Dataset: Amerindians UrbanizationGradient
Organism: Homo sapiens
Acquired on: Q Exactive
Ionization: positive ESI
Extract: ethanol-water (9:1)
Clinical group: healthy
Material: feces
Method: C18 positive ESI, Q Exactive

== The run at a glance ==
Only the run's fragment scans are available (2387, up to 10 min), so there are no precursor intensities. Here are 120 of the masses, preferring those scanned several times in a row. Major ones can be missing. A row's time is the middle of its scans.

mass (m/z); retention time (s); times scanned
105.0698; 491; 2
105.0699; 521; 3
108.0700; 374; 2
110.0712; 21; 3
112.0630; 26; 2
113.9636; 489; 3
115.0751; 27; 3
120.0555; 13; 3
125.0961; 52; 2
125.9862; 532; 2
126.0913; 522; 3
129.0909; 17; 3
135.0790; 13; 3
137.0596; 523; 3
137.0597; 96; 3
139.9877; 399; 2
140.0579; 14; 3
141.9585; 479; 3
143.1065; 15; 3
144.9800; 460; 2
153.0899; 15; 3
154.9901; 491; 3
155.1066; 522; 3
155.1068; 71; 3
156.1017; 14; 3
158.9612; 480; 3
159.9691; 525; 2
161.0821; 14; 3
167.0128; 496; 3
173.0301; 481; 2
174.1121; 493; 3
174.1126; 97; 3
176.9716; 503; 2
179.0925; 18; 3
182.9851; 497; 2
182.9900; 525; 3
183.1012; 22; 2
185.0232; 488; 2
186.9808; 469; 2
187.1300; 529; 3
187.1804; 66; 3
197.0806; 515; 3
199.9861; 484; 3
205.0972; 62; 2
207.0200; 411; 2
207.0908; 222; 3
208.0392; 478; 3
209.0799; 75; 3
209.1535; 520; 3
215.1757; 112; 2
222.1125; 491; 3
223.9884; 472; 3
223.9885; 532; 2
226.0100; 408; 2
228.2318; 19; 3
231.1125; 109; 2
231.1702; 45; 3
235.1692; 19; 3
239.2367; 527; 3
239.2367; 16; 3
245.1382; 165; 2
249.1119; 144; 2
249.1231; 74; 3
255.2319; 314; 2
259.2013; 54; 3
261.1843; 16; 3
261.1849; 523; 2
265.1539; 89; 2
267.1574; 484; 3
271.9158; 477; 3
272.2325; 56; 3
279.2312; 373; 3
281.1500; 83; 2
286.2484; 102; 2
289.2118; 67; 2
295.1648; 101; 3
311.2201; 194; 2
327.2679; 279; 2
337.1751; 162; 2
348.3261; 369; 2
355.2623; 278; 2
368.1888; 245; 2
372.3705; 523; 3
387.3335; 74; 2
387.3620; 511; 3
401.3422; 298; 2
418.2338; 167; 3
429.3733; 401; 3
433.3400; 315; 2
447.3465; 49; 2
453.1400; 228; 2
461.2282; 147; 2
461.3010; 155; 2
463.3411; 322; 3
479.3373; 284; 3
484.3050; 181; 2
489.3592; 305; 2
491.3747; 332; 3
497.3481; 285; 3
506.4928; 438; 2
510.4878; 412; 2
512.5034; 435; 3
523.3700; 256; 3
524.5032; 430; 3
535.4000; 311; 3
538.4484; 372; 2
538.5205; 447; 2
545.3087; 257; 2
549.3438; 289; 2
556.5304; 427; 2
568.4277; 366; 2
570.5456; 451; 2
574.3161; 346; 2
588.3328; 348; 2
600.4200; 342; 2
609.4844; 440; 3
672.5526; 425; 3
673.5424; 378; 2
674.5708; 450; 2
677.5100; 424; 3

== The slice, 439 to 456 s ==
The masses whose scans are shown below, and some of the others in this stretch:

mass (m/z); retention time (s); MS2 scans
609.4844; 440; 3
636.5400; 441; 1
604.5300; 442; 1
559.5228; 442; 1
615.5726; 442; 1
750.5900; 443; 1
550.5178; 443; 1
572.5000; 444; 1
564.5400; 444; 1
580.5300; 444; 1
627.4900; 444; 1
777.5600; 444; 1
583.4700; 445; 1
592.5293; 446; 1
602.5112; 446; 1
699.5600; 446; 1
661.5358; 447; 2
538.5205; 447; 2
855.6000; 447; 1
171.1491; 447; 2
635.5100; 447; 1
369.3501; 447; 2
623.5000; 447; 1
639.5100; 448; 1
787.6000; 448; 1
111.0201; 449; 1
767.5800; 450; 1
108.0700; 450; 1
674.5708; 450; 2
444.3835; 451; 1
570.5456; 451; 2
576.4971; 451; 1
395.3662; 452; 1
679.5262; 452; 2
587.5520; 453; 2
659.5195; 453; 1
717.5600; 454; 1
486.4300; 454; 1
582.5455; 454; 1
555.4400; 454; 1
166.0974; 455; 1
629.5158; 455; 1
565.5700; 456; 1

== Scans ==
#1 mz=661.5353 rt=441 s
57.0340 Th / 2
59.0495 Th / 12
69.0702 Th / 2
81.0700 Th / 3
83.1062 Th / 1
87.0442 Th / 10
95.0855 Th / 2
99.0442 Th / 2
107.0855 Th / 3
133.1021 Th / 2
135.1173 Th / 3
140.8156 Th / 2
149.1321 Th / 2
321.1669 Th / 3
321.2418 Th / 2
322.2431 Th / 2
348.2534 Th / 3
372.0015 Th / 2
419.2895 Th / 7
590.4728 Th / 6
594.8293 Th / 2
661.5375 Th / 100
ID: Ion formula probably C39H74NaO6+. A better scan would help confirm this.
Peak assignments:
m/z 57.0340 C3H5O+
m/z 59.0495 C3H7O+
m/z 69.0702 C5H9+
m/z 81.0700 C6H9+
m/z 87.0442 C4H7O2+
m/z 95.0855 C7H11+
m/z 99.0442 C5H7O2+
m/z 107.0855 C8H11+
m/z 133.1021 C10H13+
m/z 135.1173 C10H15+
m/z 149.1321 C11H17+
m/z 321.1669 C16H26NaO5+
m/z 661.5375 C39H74NaO6+ (precursor)

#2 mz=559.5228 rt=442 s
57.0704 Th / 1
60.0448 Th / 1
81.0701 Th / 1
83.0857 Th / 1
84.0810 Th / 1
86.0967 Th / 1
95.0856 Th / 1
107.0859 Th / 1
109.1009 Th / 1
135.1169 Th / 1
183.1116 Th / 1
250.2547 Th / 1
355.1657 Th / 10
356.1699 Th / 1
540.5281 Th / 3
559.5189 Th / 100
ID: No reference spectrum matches. Formula: undetermined. By mass alone: 135.1169 C10H15+, 109.1009 C8H13+, 107.0859 C8H11+, 95.0856 C7H11+, 86.0967 C5H12N+, 84.0810 C5H10N+, 83.0857 C6H11+, 81.0701 C6H9+, 60.0448 C2H6NO+, 57.0704 C4H9+.

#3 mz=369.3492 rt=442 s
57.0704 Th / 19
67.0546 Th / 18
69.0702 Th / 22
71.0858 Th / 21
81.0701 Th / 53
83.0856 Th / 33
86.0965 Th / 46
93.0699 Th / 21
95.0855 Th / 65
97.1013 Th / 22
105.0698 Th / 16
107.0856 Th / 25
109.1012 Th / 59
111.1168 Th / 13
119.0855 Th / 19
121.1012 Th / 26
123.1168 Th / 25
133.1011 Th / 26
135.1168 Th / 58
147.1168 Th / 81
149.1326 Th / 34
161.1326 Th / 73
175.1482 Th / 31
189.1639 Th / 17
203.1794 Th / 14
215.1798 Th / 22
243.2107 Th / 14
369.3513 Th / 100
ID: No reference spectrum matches. Tentative formulas, best first: C22H45N2O2+, score 0.10. By mass alone: 161.1326 C12H17+, 149.1326 C11H17+, 147.1168 C11H15+, 135.1168 C10H15+, 133.1011 C10H13+, 123.1168 C9H15+, 119.0855 C9H11+, 111.1168 C8H15+, 109.1012 C8H13+, 107.0856 C8H11+, 105.0698 C8H9+, 97.1013 C7H13+, 95.0855 C7H11+, 93.0699 C7H9+, 86.0965 C5H12N+, 83.0856 C6H11+, 81.0701 C6H9+, 71.0858 C5H11+, 69.0702 C5H9+, 67.0546 C5H7+, 57.0704 C4H9+.

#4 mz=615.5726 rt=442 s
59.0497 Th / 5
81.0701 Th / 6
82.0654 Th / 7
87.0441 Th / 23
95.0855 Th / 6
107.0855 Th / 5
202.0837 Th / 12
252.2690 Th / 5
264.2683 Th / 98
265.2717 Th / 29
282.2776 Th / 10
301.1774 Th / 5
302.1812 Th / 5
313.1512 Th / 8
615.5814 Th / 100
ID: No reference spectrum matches. Formula: undetermined. By mass alone: 95.0855 C7H11+, 87.0441 C4H7O2+, 82.0654 C5H8N+, 81.0701 C6H9+, 59.0497 C3H7O+.

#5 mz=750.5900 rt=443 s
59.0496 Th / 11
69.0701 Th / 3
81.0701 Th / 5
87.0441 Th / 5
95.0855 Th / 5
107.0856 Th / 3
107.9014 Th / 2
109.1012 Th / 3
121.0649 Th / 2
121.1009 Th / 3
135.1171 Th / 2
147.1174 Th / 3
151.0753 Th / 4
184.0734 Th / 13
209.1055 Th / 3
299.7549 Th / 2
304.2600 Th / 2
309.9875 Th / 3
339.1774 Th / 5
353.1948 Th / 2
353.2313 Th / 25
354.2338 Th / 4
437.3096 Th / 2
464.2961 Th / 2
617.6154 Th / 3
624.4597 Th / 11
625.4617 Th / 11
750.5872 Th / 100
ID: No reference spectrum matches. Formula: undetermined. By mass alone: 147.1174 C11H15+, 135.1171 C10H15+, 109.1012 C8H13+, 107.0856 C8H11+, 95.0855 C7H11+, 87.0441 C4H7O2+, 81.0701 C6H9+, 69.0701 C5H9+, 59.0496 C3H7O+.

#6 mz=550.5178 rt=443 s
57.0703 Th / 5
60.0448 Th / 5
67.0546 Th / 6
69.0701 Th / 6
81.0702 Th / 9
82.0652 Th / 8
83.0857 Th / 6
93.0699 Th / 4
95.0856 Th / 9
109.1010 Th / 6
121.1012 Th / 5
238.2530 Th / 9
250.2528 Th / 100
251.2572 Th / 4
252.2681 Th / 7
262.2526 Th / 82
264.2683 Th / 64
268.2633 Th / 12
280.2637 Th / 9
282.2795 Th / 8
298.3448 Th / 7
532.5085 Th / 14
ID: ceramide; Cer 35:2;O2; C35H67NO3; [M+H]+.
Peak assignments:
m/z 57.0703 C4H9+
m/z 60.0448 C2H6NO+
m/z 67.0546 C5H7+
m/z 69.0701 C5H9+
m/z 81.0702 C6H9+
m/z 82.0652 C5H8N+
m/z 83.0857 C6H11+
m/z 93.0699 C7H9+
m/z 95.0856 C7H11+
m/z 109.1010 C8H13+
m/z 238.2530 C16H32N+
m/z 250.2528 C17H32N+
m/z 252.2681 C17H34N+
m/z 262.2526 C18H32N+
m/z 264.2683 C18H34N+
m/z 268.2633 C17H34NO+
m/z 280.2637 C18H34NO+
m/z 282.2795 C18H36NO+
m/z 532.5085 C35H66NO2+ loss of H2O

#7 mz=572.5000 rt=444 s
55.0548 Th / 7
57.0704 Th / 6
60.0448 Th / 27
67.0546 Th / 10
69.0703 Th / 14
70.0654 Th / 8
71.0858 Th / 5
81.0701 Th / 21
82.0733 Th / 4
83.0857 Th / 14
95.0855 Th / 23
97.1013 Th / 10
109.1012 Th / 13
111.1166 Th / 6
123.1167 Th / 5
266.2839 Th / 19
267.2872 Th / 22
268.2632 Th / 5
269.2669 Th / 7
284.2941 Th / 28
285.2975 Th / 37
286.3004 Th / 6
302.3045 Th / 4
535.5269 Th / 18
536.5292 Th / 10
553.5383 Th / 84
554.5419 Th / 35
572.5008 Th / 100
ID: Comes out with scan 6, and together they fit one molecule, C35H67NO3, as [M+H]+ there and [M+Na]+ here. So this ion is probably C35H67NNaO3+.

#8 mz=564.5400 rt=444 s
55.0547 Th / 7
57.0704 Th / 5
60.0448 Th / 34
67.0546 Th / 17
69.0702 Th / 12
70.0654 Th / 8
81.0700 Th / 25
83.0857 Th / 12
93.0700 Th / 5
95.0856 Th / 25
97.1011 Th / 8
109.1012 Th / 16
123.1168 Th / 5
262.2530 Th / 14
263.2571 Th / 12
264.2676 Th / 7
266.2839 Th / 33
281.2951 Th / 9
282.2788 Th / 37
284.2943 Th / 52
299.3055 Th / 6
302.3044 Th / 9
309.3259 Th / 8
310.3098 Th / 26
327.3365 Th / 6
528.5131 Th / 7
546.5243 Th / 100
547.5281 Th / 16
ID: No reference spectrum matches. Formula: undetermined. By mass alone: 123.1168 C9H15+, 109.1012 C8H13+, 97.1011 C7H13+, 95.0856 C7H11+, 93.0700 C7H9+, 83.0857 C6H11+, 81.0700 C6H9+, 70.0654 C4H8N+, 69.0702 C5H9+, 67.0546 C5H7+, 60.0448 C2H6NO+, 57.0704 C4H9+, 55.0547 C4H7+.

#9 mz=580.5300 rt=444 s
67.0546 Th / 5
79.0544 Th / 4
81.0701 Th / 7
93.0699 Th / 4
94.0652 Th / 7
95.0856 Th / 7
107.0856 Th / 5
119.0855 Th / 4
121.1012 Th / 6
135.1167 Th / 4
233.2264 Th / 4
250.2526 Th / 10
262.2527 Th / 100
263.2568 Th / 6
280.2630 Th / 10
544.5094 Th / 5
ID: Likely formula C36H69NO4 ([M+H]+, ion C36H70NO4+).
Peak assignments:
m/z 67.0546 C5H7+
m/z 79.0544 C6H7+
m/z 81.0701 C6H9+
m/z 93.0699 C7H9+
m/z 94.0652 C6H8N+
m/z 95.0856 C7H11+
m/z 107.0856 C8H11+
m/z 119.0855 C9H11+
m/z 135.1167 C10H15+
m/z 233.2264 C17H29+
m/z 250.2526 C17H32N+
m/z 262.2527 C18H32N+
m/z 280.2630 C18H34NO+
m/z 544.5094 C36H66NO2+ loss of 2 H2O

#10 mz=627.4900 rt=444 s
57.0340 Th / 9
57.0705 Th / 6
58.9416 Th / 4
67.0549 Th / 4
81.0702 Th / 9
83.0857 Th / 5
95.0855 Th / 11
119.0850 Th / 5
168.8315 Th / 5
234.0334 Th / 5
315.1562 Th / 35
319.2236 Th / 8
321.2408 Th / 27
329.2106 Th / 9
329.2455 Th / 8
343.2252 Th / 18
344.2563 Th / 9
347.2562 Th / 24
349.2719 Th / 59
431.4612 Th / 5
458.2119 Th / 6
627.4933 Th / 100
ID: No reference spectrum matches. Formula: undetermined. By mass alone: 119.0850 C9H11+, 95.0855 C7H11+, 83.0857 C6H11+, 81.0702 C6H9+, 67.0549 C5H7+, 57.0705 C4H9+, 57.0340 C3H5O+.

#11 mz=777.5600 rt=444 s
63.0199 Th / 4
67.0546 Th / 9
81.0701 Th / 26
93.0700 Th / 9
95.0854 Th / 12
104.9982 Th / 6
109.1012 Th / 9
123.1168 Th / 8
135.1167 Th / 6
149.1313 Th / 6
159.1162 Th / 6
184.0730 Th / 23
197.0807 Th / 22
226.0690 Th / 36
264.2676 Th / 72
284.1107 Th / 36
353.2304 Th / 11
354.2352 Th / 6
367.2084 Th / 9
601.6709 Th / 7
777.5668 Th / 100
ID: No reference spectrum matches. Formula: undetermined. By mass alone: 159.1162 C12H15+, 135.1167 C10H15+, 123.1168 C9H15+, 109.1012 C8H13+, 95.0854 C7H11+, 93.0700 C7H9+, 81.0701 C6H9+, 67.0546 C5H7+.

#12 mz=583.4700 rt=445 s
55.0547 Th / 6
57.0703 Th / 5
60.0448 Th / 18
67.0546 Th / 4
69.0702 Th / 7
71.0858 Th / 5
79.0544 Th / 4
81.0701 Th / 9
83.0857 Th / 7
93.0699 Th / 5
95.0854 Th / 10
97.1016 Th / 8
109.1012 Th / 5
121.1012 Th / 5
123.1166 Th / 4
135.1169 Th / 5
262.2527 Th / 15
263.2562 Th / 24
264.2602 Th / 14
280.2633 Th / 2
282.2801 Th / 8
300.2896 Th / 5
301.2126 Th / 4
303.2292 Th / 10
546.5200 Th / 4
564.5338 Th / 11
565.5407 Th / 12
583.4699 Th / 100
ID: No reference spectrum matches. Formula: undetermined. By mass alone: 135.1169 C10H15+, 123.1166 C9H15+, 109.1012 C8H13+, 97.1016 C7H13+, 95.0854 C7H11+, 93.0699 C7H9+, 83.0857 C6H11+, 81.0701 C6H9+, 79.0544 C6H7+, 71.0858 C5H11+, 69.0702 C5H9+, 67.0546 C5H7+, 60.0448 C2H6NO+, 57.0703 C4H9+, 55.0547 C4H7+.

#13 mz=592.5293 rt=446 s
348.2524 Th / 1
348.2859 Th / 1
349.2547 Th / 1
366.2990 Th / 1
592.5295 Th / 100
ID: The ion is C35H71NNaO4+. Another ion of the same compound would help confirm this.

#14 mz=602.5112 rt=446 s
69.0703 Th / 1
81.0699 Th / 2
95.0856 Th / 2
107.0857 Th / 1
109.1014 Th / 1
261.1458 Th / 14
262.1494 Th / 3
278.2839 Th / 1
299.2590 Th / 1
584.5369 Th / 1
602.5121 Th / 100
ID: Appears at about the same time as scan 9, and the two masses fit one molecule, C36H69NO4, as [M+H]+ there and [M+Na]+ here. Likely the lipid Cer 36:2;O3 (C36H69NO4, [M+Na]+). Another ion of the same compound would help confirm this.
Peak assignments:
m/z 69.0703 C5H9+
m/z 81.0699 C6H9+
m/z 95.0856 C7H11+
m/z 107.0857 C8H11+
m/z 109.1014 C8H13+
m/z 261.1458 C14H22NaO3+
m/z 278.2839 C19H36N+
m/z 299.2590 C18H35O3+
m/z 602.5121 C36H69NNaO4+ (precursor)

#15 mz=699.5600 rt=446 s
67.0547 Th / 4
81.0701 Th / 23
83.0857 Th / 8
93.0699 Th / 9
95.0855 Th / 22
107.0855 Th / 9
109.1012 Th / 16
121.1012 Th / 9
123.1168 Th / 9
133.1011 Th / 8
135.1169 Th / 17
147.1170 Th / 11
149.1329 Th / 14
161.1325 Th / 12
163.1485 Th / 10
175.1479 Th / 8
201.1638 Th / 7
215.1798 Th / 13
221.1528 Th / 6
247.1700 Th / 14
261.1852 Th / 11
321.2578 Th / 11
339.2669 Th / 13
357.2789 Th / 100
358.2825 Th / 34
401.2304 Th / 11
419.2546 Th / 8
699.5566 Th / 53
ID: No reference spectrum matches. Formula: undetermined. By mass alone: 163.1485 C12H19+, 161.1325 C12H17+, 149.1329 C11H17+, 147.1170 C11H15+, 135.1169 C10H15+, 133.1011 C10H13+, 123.1168 C9H15+, 109.1012 C8H13+, 107.0855 C8H11+, 95.0855 C7H11+, 93.0699 C7H9+, 83.0857 C6H11+, 81.0701 C6H9+.

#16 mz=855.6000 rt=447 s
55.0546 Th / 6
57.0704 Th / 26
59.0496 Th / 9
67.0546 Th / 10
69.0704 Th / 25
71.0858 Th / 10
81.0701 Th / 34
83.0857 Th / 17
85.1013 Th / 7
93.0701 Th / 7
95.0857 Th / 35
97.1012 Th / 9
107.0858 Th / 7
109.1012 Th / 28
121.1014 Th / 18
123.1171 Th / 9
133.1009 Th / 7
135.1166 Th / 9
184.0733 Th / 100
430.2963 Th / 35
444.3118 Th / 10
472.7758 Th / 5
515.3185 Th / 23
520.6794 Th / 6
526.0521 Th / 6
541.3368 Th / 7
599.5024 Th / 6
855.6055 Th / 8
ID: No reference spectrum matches. Formula: undetermined. By mass alone: 135.1166 C10H15+, 133.1009 C10H13+, 123.1171 C9H15+, 109.1012 C8H13+, 107.0858 C8H11+, 97.1012 C7H13+, 95.0857 C7H11+, 93.0701 C7H9+, 85.1013 C6H13+, 83.0857 C6H11+, 81.0701 C6H9+, 71.0858 C5H11+, 69.0704 C5H9+, 67.0546 C5H7+, 59.0496 C3H7O+, 57.0704 C4H9+, 55.0546 C4H7+.

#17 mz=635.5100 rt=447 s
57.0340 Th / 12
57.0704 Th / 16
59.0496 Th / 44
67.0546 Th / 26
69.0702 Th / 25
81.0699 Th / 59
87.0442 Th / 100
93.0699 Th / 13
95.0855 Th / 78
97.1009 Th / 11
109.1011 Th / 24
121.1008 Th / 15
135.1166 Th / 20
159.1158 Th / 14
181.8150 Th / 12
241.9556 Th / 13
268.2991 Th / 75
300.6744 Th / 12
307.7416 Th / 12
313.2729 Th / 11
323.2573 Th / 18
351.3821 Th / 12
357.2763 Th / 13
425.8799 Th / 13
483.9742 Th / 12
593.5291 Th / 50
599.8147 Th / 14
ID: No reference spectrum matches. Formula: undetermined. By mass alone: 135.1166 C10H15+, 109.1011 C8H13+, 97.1009 C7H13+, 95.0855 C7H11+, 93.0699 C7H9+, 87.0442 C4H7O2+, 81.0699 C6H9+, 69.0702 C5H9+, 67.0546 C5H7+, 59.0496 C3H7O+, 57.0704 C4H9+, 57.0340 C3H5O+.

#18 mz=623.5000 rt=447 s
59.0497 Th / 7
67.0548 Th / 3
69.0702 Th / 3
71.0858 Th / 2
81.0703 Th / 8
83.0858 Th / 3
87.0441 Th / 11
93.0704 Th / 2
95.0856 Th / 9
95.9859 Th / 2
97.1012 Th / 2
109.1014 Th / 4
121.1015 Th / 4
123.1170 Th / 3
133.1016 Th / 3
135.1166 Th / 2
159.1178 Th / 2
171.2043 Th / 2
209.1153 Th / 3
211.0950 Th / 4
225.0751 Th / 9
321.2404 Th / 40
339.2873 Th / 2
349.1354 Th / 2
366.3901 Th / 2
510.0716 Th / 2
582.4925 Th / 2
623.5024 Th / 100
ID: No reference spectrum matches. Tentative formulas, best first: C36H67N2O6+, score 0.29. By mass alone: 159.1178 C12H15+, 135.1166 C10H15+, 133.1016 C10H13+, 123.1170 C9H15+, 109.1014 C8H13+, 97.1012 C7H13+, 95.0856 C7H11+, 93.0704 C7H9+, 87.0441 C4H7O2+, 83.0858 C6H11+, 81.0703 C6H9+, 69.0702 C5H9+, 67.0548 C5H7+, 59.0497 C3H7O+.

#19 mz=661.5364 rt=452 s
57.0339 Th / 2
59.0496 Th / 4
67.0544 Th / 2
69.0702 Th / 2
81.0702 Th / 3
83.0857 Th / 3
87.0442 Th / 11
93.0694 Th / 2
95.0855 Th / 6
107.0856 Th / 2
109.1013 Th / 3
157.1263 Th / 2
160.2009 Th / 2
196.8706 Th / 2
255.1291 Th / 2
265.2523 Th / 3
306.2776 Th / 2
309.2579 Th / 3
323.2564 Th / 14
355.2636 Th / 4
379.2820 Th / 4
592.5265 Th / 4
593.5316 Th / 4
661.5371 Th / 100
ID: Ion formula probably C39H74NaO6+. A better scan would help confirm this.
Peak assignments:
m/z 57.0339 C3H5O+
m/z 59.0496 C3H7O+
m/z 67.0544 C5H7+
m/z 69.0702 C5H9+
m/z 81.0702 C6H9+
m/z 83.0857 C6H11+
m/z 87.0442 C4H7O2+
m/z 93.0694 C7H9+
m/z 95.0855 C7H11+
m/z 107.0856 C8H11+
m/z 109.1013 C8H13+
m/z 265.2523 C18H33O+
m/z 309.2579 C23H33+
m/z 355.2636 C24H35O2+
m/z 379.2820 C21H40NaO4+
m/z 661.5371 C39H74NaO6+ (precursor)

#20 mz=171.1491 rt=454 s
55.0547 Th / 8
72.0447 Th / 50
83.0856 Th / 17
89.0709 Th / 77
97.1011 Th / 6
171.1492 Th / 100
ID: Likely formula C9H18N2O ([M+H]+, ion C9H19N2O+).
Peak assignments:
m/z 55.0547 C4H7+ loss of C5H12N2O
m/z 72.0447 C3H6NO+ loss of C6H13N
m/z 83.0856 C6H11+ loss of C3H8N2O
m/z 89.0709 C3H9N2O+ loss of C6H10
m/z 97.1011 C7H13+ loss of C2H6N2O
m/z 171.1492 C9H19N2O+ (precursor)
Structure candidates for C9H18N2O [M+H]+, most likely first:
0.28 3-Cyclohexyl-1,1-dimethylurea, CN(C)C(=O)NC1CCCCC1
0.72 other

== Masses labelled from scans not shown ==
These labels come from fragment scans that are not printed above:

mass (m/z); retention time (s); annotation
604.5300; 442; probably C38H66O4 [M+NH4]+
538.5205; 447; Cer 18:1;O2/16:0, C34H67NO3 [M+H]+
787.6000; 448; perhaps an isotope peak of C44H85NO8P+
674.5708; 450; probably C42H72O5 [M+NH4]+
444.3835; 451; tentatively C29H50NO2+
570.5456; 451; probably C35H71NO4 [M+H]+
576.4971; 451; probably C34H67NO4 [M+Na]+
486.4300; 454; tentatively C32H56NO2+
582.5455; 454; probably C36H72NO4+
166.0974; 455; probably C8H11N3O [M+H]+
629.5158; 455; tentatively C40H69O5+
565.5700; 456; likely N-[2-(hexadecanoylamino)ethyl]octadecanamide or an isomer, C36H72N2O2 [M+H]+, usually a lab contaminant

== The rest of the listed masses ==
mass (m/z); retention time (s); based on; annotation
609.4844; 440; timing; probably [M+Na]+ of the molecule that gives 604.5300 (C38H66O4)
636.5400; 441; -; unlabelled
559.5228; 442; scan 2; unlabelled
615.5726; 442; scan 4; unlabelled
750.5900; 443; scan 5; unlabelled
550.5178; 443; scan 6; Cer 35:2;O2, C35H67NO3 [M+H]+
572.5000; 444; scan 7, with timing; probably [M+Na]+ of the molecule that gives 550.5178 (Cer 35:2;O2)
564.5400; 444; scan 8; unlabelled
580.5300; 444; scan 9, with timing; probably [M+H]+ of the molecule that gives 602.5112 (likely Cer 36:2;O3)
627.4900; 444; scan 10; unlabelled
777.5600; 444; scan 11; unlabelled
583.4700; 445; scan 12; unlabelled
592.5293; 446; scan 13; probably C35H71NNaO4+
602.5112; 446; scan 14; likely Cer 36:2;O3, C36H69NO4 [M+Na]+
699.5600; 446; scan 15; unlabelled
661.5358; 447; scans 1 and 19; tentatively C39H74NaO6+
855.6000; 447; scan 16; unlabelled
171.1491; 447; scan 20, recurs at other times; probably C9H18N2O [M+H]+ (perhaps background, or a peak's tail)
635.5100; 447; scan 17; unlabelled
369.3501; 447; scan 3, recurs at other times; unlabelled (perhaps background, or a peak's tail)
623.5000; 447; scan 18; unlabelled
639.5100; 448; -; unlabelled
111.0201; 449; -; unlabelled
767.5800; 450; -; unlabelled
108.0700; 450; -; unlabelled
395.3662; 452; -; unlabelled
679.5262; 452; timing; probably [M+Na]+ of the molecule that gives 674.5708 (C42H72O5)
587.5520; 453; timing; probably [M+Na]+ of the molecule that gives 565.5700 (likely N-[2-(hexadecanoylamino)ethyl]octadecanamide or an isomer), usually a lab contaminant
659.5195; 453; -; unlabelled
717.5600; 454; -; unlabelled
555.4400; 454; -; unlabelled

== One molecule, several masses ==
- At 442 s, 2 masses probably come from one molecule, C38H66O4: 604.5300 [M+NH4]+ and 609.4844 [M+Na]+.
- At 443 s, 2 masses probably come from one molecule, Cer 35:2;O2 (C35H67NO3): 550.5178 [M+H]+ and 572.5000 [M+Na]+.
- At 446 s, 2 masses probably come from one molecule, likely Cer 36:2;O3 (C36H69NO4): 602.5112 [M+Na]+ and 580.5300 [M+H]+.
- At 450 s, 2 masses probably come from one molecule, C42H72O5: 674.5708 [M+NH4]+ and 679.5262 [M+Na]+.
- At 456 s, 2 masses probably come from one molecule, likely N-[2-(hexadecanoylamino)ethyl]octadecanamide or an isomer (C36H72N2O2), usually a lab contaminant: 565.5700 [M+H]+ and 587.5520 [M+Na]+.